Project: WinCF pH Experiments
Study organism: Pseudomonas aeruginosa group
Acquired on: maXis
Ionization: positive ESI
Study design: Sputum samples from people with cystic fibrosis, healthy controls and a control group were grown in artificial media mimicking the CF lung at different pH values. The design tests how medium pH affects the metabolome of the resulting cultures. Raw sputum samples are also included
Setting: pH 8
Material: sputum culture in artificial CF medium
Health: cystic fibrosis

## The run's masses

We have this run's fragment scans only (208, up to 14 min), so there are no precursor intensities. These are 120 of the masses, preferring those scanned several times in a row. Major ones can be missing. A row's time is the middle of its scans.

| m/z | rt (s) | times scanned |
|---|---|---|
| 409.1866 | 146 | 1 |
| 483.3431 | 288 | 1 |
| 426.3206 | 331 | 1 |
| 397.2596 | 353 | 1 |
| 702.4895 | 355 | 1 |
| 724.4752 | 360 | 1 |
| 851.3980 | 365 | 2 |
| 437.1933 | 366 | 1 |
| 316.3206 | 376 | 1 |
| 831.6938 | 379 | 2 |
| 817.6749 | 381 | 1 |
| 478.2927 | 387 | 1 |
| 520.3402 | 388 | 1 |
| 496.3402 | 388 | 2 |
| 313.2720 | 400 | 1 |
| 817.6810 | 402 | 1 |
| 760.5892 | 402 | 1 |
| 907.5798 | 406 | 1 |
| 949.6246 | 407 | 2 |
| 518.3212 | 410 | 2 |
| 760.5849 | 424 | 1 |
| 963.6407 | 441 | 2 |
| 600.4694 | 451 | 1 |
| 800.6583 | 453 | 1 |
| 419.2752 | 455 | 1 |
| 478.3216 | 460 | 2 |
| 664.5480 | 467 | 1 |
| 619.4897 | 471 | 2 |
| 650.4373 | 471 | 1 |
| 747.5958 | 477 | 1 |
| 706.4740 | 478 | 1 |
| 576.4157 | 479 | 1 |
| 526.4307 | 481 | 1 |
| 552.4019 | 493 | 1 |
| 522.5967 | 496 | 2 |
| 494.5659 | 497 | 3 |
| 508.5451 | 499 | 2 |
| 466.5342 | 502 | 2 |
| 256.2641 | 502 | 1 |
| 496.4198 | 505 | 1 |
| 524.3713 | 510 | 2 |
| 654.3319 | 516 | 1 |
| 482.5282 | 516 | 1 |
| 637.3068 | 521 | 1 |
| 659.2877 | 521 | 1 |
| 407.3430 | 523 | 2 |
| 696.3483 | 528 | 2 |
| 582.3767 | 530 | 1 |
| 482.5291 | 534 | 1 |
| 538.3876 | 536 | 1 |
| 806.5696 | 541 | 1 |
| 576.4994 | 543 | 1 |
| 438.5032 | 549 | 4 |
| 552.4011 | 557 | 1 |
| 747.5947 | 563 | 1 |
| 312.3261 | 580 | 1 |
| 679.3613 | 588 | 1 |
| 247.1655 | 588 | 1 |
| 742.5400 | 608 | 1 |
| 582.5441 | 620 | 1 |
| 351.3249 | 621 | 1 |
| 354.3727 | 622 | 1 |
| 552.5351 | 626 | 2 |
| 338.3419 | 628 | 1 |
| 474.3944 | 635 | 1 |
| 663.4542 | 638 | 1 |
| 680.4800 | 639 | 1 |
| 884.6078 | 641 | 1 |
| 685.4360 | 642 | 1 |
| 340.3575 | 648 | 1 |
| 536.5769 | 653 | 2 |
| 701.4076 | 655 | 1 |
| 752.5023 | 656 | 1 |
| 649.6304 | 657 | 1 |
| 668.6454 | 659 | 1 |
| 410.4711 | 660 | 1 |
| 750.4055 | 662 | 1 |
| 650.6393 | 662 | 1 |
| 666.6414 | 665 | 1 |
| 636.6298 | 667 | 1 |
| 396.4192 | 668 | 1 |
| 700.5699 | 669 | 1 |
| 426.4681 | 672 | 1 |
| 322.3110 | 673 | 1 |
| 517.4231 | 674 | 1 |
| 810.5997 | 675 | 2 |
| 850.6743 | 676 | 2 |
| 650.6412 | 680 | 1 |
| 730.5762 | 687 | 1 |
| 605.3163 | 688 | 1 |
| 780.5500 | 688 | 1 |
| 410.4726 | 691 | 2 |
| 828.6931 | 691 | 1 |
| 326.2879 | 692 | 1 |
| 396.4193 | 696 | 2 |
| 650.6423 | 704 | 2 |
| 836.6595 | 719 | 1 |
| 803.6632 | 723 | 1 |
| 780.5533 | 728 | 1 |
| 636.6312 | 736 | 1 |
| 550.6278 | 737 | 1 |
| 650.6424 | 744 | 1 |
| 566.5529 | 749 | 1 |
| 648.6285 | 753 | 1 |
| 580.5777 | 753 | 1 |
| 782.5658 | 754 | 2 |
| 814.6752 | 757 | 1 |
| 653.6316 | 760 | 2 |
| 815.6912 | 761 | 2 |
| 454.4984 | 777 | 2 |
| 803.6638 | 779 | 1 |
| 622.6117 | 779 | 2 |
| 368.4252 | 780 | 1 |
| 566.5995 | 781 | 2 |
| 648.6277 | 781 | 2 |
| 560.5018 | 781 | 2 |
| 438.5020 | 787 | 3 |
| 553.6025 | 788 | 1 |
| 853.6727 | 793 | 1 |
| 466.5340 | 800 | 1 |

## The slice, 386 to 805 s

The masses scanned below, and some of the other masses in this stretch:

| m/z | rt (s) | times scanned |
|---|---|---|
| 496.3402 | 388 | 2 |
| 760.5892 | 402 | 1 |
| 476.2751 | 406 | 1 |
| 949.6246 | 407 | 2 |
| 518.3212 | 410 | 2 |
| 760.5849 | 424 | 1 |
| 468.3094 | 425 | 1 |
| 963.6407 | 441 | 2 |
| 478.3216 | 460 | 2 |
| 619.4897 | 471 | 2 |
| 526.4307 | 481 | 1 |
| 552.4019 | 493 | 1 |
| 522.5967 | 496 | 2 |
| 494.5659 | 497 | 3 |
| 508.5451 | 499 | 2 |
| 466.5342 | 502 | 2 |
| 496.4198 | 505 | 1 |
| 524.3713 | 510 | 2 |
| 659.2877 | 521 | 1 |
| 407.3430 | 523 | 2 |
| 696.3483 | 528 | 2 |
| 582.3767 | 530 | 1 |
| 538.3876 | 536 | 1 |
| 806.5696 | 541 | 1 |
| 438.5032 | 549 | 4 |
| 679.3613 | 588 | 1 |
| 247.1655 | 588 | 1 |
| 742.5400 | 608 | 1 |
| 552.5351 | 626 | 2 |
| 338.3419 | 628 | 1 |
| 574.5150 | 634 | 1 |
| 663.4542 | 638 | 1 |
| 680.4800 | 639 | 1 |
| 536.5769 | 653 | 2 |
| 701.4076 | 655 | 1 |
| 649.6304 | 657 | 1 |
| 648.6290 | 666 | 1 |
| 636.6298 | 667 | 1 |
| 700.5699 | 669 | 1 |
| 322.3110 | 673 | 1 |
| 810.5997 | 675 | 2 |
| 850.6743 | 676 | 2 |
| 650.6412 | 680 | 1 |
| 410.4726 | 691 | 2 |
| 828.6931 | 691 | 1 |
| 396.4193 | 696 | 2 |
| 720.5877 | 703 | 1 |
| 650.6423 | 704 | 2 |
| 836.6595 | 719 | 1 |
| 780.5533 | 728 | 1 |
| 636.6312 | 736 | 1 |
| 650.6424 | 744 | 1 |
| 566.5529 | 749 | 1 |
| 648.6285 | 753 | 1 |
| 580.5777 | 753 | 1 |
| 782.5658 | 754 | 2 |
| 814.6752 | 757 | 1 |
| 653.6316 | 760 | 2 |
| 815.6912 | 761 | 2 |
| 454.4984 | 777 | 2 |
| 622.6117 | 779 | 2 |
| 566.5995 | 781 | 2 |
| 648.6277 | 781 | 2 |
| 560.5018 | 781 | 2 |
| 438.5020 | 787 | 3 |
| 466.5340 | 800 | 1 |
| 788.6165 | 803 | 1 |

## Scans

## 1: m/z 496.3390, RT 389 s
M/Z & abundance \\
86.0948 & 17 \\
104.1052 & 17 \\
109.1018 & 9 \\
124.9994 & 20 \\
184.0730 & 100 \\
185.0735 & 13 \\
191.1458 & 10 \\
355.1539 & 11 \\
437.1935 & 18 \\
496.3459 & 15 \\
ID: Ion formula C24H51NO7P+; adduct and structure open. Likely class: Glycerophospholipids.
Peaks:
  109.1018 = C8H13+
  124.9994 = C2H6O4P+

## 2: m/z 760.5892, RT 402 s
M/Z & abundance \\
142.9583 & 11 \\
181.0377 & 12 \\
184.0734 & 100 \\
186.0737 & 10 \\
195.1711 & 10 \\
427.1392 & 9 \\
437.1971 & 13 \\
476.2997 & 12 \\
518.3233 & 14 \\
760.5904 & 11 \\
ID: [M+H]+ of PC 34:1, C42H82NO8P (rule-based lipid annotation). Only the total of carbons and double bonds is known.
Peaks:
  181.0377 = C8H7NO4+•
  518.3233 = C26H49NO7P+
  760.5904 = C42H83NO8P+ precursor

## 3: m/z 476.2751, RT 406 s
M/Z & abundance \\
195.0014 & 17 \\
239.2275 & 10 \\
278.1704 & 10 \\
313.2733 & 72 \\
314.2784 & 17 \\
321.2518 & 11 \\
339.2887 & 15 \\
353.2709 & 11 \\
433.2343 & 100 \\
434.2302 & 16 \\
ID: Ion formula C21H44NNaO7P+; adduct and structure open.
Peaks:
  195.0014 = C3H9NaO6P+
  313.2733 = C19H37O3+
  339.2887 = C19H40NaO3+
  433.2343 = C19H39NaO7P+ (C2H5N lost)
  434.2302 = C18H38NNaO7P+ (C3H6 lost)

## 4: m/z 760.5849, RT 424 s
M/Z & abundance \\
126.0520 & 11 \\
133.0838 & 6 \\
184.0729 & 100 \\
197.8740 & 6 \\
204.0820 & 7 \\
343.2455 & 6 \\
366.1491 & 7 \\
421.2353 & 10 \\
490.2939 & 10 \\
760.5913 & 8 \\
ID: Lipid: PC 34:1 (C42H82NO8P, [M+H]+).
Peaks:
  343.2455 = C19H35O5+
  421.2353 = C20H38O7P+
  490.2939 = C24H45NO7P+
  760.5913 = C42H83NO8P+ precursor

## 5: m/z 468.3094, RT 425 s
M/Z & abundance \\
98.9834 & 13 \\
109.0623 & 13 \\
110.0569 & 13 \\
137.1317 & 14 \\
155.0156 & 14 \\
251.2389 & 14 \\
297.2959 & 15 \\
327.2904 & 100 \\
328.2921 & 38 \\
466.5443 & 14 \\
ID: Fragments are those of a lysophosphatidylethanolamine. Mass fits LPE 17:0, C22H46NO7P, as [M+H]+. The spectrum gives chain length, not branching or attachment site.
Peaks:
  98.9834 = H4O4P+
  137.1317 = C10H17+
  327.2904 = C20H39O3+

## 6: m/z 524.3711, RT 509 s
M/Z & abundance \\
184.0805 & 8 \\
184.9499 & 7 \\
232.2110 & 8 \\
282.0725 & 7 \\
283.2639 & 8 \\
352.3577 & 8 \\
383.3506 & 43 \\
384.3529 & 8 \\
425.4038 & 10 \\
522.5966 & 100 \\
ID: Lipid: LPE 21:0 (C26H54NO7P, [M+H]+). Branching and the place of the chain on the backbone are not determined.
Peaks:
  283.2639 = C18H35O2+
  352.3577 = C23H46NO+
  383.3506 = C24H47O3+

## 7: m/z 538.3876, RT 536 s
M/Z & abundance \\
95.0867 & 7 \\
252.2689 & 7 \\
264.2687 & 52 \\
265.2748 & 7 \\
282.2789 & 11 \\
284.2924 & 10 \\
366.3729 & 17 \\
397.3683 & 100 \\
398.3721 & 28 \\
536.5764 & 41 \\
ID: [M+H]+ of LPE 22:0, C27H56NO7P (rule-based lipid annotation). The spectrum gives chain length, not branching or attachment site.
Peaks:
  252.2689 = C17H34N+
  264.2687 = C18H34N+
  282.2789 = C18H36NO+
  366.3729 = C24H48NO+
  397.3683 = C25H49O3+

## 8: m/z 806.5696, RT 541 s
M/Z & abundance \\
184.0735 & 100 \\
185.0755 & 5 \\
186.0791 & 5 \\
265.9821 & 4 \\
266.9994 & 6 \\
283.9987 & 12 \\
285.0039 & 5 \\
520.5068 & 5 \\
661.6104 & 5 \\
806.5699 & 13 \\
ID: Ion C46H81NO8P+, likely [M+H]+ of C46H80NO8P; structure open. Likely class: Glycerophospholipids.
Peaks:
  520.5068 = C34H66NO2+
  661.6104 = C43H81O4+
  806.5699 = C46H81NO8P+ precursor

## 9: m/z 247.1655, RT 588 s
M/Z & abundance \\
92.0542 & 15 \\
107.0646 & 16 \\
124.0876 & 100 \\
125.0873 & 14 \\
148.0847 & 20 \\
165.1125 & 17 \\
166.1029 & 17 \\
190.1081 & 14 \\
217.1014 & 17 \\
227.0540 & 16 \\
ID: Ion formula probably C12H19N6+. The call may need more than this one scan. Much of the strong signal is not assigned to this ion.

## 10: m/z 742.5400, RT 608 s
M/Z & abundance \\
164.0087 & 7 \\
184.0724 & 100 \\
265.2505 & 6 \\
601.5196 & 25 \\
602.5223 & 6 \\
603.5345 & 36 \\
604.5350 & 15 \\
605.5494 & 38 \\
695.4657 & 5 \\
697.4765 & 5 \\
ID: Ion formula C41H77NO8P+; adduct and structure open. Likely class: Glycerophospholipids.
Peaks:
  601.5196 = C39H69O4+
  603.5345 = C39H71O4+
  605.5494 = C39H73O4+
  697.4765 = C39H70O8P+ (C2H7N lost)

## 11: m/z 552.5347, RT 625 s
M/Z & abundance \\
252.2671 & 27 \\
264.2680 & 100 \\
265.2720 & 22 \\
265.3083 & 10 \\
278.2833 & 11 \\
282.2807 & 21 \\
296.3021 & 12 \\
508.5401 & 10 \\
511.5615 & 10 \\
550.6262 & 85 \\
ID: Fragments are those of a ceramide. Mass fits Cer 18:1;O2/17:0, C35H69NO3, as [M+H]+.
Peaks:
  252.2671 = C17H34N+
  264.2680 = C18H34N+
  278.2833 = C19H36N+
  282.2807 = C18H36NO+

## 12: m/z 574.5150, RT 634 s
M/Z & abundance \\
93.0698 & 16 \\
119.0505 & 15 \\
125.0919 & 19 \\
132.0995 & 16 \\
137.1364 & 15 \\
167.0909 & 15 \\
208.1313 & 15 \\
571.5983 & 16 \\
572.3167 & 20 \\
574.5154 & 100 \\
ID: Ion formula C35H69NNaO3+; adduct and structure open. Another ion of the same compound would help confirm this. Much of the strong signal is not assigned to this ion.

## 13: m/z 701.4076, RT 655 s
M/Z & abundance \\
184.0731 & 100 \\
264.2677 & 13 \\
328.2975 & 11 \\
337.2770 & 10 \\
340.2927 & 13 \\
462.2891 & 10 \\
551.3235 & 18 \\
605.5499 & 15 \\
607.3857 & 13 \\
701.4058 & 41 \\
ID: Level 4: C42H49FN8O | [M+H]+.
Peaks:
  264.2677 = C18H34N+
  328.2975 = C23H38N+
  337.2770 = C19H34FN4+
  551.3235 = C32H39N8O+
  607.3857 = C36H47N8O+ (C6H3F lost)
  701.4058 = C42H50FN8O+ precursor

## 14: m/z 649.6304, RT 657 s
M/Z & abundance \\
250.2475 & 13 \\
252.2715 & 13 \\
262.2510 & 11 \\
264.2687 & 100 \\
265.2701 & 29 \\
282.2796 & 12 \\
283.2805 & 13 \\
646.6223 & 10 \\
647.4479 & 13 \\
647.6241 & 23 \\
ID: Tentatively the lipid Cer 42:2;O2 (C42H81NO3, [M+H]+). The selected precursor is its M+1 isotope peak.

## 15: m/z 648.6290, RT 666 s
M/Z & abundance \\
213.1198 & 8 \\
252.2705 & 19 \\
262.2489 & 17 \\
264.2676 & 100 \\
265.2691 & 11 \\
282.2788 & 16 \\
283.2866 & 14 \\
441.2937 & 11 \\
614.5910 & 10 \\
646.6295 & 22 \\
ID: Fragments are those of a ceramide. Mass fits Cer 18:1;O2/24:1, C42H81NO3, as [M+H]+. Double-bond positions are not determined.
Peaks:
  264.2676 = C18H34N+
  282.2788 = C18H36NO+

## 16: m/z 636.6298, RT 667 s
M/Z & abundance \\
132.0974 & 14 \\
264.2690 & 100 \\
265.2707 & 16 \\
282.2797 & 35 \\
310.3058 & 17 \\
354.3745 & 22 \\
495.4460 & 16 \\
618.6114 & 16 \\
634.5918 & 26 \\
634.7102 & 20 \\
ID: Cer 18:1;O2/23:0, C41H81NO3, [M+H]+; ceramide by its class-specific fragments.
Peaks:
  264.2690 = C18H34N+
  282.2797 = C18H36NO+
  354.3745 = C23H48NO+

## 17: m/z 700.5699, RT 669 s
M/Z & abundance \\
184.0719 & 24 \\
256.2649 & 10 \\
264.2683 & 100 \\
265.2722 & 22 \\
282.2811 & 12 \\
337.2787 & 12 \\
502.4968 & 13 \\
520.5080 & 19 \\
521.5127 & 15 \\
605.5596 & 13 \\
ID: Level 3: HexCer 18:1;O2/16:0 | C40H77NO8 | [M+H]+. Double-bond positions are not determined.
Peaks:
  256.2649 = C16H34NO+
  264.2683 = C18H34N+
  502.4968 = C34H64NO+
  520.5080 = C34H66NO2+

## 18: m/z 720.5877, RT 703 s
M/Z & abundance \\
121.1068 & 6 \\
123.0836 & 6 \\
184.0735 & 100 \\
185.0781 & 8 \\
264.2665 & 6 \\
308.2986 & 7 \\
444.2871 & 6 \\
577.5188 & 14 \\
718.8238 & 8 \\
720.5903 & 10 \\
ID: [M+H]+ of PC O-32:0, C40H82NO7P (rule-based lipid annotation).
Peaks:
  264.2665 = C18H34N+
  577.5188 = C37H69O4+
  720.5903 = C40H83NO7P+ precursor

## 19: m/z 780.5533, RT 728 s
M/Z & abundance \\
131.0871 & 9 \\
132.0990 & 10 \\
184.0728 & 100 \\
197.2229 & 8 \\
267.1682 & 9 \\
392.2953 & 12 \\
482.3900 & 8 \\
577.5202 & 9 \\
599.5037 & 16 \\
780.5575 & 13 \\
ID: [M+H]+ of PC 36:5, C44H78NO8P (rule-based lipid annotation). Sum composition; the individual chains are not resolved.
Peaks:
  392.2953 = C27H38NO+
  577.5202 = C37H69O4+
  599.5037 = C39H67O4+
  780.5575 = C44H79NO8P+ precursor

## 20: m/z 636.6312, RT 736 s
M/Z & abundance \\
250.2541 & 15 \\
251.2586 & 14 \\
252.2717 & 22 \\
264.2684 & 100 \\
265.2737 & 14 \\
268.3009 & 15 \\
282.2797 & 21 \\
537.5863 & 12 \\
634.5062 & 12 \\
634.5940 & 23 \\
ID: Level 3: Cer 18:1;O2/23:0 | C41H81NO3 | [M+H]+. Double-bond positions are not determined.
Peaks:
  250.2541 = C17H32N+
  264.2684 = C18H34N+
  268.3009 = C18H38N+
  282.2797 = C18H36NO+

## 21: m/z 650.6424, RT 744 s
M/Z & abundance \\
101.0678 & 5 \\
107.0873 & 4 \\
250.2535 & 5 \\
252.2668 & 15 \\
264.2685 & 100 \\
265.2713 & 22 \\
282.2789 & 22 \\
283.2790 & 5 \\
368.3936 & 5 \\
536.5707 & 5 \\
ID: Level 3: Cer 18:1;O2/24:0 | C42H83NO3 | [M+H]+. Double-bond positions are not determined.
Peaks:
  250.2535 = C17H32N+
  252.2668 = C17H34N+
  264.2685 = C18H34N+
  282.2789 = C18H36NO+

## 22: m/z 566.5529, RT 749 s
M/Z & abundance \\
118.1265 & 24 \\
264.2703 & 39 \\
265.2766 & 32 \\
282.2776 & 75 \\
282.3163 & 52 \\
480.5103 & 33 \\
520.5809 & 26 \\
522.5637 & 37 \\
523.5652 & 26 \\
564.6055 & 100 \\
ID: The fragments point to ceramide: Cer 18:1;O2/18:0, C36H71NO3, [M+H]+.
Peaks:
  282.2776 = C18H36NO+
  282.3163 = C19H40N+
  480.5103 = C32H66NO+ (C4H6O2 lost)
  522.5637 = C35H72NO+ (CO2 lost)

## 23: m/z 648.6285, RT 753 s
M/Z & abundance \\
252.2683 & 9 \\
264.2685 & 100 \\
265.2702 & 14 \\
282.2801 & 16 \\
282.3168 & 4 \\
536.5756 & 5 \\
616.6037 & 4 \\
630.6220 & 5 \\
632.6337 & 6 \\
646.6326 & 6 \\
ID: Level 3: Cer 18:1;O2/24:1 | C42H81NO3 | [M+H]+. Double-bond positions are not determined.
Peaks:
  252.2683 = C17H34N+
  264.2685 = C18H34N+
  282.2801 = C18H36NO+
  282.3168 = C19H40N+
  536.5756 = C36H74NO+

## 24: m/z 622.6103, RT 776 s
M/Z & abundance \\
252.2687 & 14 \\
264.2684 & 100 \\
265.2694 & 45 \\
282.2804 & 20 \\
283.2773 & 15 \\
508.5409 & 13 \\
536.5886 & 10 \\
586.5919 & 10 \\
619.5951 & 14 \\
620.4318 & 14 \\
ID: Cer 18:1;O2/22:0, C40H79NO3, [M+H]+; ceramide by its class-specific fragments. Double-bond positions are not determined.
Peaks:
  252.2687 = C17H34N+
  264.2684 = C18H34N+
  282.2804 = C18H36NO+
  586.5919 = C40H76NO+ (2 H2O lost)

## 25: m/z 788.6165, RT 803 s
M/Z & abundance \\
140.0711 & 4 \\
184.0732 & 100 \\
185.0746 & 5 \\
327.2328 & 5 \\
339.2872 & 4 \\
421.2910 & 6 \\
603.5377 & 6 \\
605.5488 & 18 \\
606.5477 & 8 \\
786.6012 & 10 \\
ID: Lipid: PC 36:1 (C44H86NO8P, [M+H]+).
Peaks:
  140.0711 = C7H10NO2+
  327.2328 = C22H31O2+
  339.2872 = C21H39O3+
  605.5488 = C39H73O4+
  606.5477 = C38H72NO4+

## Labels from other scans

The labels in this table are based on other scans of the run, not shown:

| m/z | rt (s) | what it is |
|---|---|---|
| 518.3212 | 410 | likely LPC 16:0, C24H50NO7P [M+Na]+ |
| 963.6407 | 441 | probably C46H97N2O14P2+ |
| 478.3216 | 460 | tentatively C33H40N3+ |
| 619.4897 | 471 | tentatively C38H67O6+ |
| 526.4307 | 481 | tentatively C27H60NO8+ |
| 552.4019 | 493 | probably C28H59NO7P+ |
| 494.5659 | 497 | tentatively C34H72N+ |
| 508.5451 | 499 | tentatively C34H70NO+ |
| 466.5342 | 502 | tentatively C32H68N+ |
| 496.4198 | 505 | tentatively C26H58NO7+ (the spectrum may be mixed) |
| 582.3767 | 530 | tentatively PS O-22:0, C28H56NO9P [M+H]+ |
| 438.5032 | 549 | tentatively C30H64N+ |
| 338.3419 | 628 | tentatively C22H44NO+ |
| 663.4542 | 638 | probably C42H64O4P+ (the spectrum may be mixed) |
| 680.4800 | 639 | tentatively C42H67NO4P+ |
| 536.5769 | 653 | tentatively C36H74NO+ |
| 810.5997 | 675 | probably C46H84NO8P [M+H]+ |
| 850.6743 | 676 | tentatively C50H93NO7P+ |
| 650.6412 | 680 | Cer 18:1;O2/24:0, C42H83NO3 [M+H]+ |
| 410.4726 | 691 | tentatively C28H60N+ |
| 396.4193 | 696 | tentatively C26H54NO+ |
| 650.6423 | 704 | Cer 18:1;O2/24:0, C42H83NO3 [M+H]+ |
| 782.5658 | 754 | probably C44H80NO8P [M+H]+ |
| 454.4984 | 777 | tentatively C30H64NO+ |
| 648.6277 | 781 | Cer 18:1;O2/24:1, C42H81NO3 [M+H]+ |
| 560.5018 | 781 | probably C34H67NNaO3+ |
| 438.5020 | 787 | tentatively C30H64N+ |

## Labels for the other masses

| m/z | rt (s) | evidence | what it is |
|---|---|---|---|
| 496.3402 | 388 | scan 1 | C24H51NO7P+ |
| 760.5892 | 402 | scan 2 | PC 34:1, C42H82NO8P [M+H]+ |
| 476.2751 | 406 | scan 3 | C21H44NNaO7P+ |
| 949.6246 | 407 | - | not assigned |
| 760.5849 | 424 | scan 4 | PC 34:1, C42H82NO8P [M+H]+ |
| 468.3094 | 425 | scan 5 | LPE 17:0, C22H46NO7P [M+H]+ |
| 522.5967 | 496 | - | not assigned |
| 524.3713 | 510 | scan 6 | LPE 21:0, C26H54NO7P [M+H]+ |
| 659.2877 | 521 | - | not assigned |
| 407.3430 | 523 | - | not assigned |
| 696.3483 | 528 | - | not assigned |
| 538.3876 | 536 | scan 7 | LPE 22:0, C27H56NO7P [M+H]+ |
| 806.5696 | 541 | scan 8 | probably C46H80NO8P [M+H]+ |
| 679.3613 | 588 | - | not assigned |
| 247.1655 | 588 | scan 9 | tentatively C12H19N6+ (the spectrum may be mixed) |
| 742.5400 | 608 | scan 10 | C41H77NO8P+ |
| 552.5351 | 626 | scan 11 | Cer 18:1;O2/17:0, C35H69NO3 [M+H]+ |
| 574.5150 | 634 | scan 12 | probably C35H69NNaO3+ (the spectrum may be mixed) |
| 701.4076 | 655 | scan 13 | probably C42H49FN8O [M+H]+ |
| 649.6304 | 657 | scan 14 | perhaps an isotope peak of C42H82NO3+ |
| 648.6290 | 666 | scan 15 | Cer 18:1;O2/24:1, C42H81NO3 [M+H]+ |
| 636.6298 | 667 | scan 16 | Cer 18:1;O2/23:0, C41H81NO3 [M+H]+ |
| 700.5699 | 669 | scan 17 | HexCer 18:1;O2/16:0, C40H77NO8 [M+H]+ |
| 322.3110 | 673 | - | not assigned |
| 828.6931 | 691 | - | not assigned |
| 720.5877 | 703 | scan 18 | PC O-32:0, C40H82NO7P [M+H]+ |
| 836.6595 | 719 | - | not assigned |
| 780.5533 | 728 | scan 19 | PC 36:5, C44H78NO8P [M+H]+ |
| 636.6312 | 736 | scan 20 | Cer 18:1;O2/23:0, C41H81NO3 [M+H]+ |
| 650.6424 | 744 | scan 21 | Cer 18:1;O2/24:0, C42H83NO3 [M+H]+ |
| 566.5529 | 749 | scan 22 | Cer 18:1;O2/18:0, C36H71NO3 [M+H]+ |
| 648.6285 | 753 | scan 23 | Cer 18:1;O2/24:1, C42H81NO3 [M+H]+ |
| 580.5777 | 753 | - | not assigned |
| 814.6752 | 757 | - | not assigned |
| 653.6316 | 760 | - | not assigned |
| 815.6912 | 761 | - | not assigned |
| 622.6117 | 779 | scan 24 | Cer 18:1;O2/22:0, C40H79NO3 [M+H]+ |
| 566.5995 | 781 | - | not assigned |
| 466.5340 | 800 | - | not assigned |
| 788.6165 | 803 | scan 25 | PC 36:1, C44H86NO8P [M+H]+ |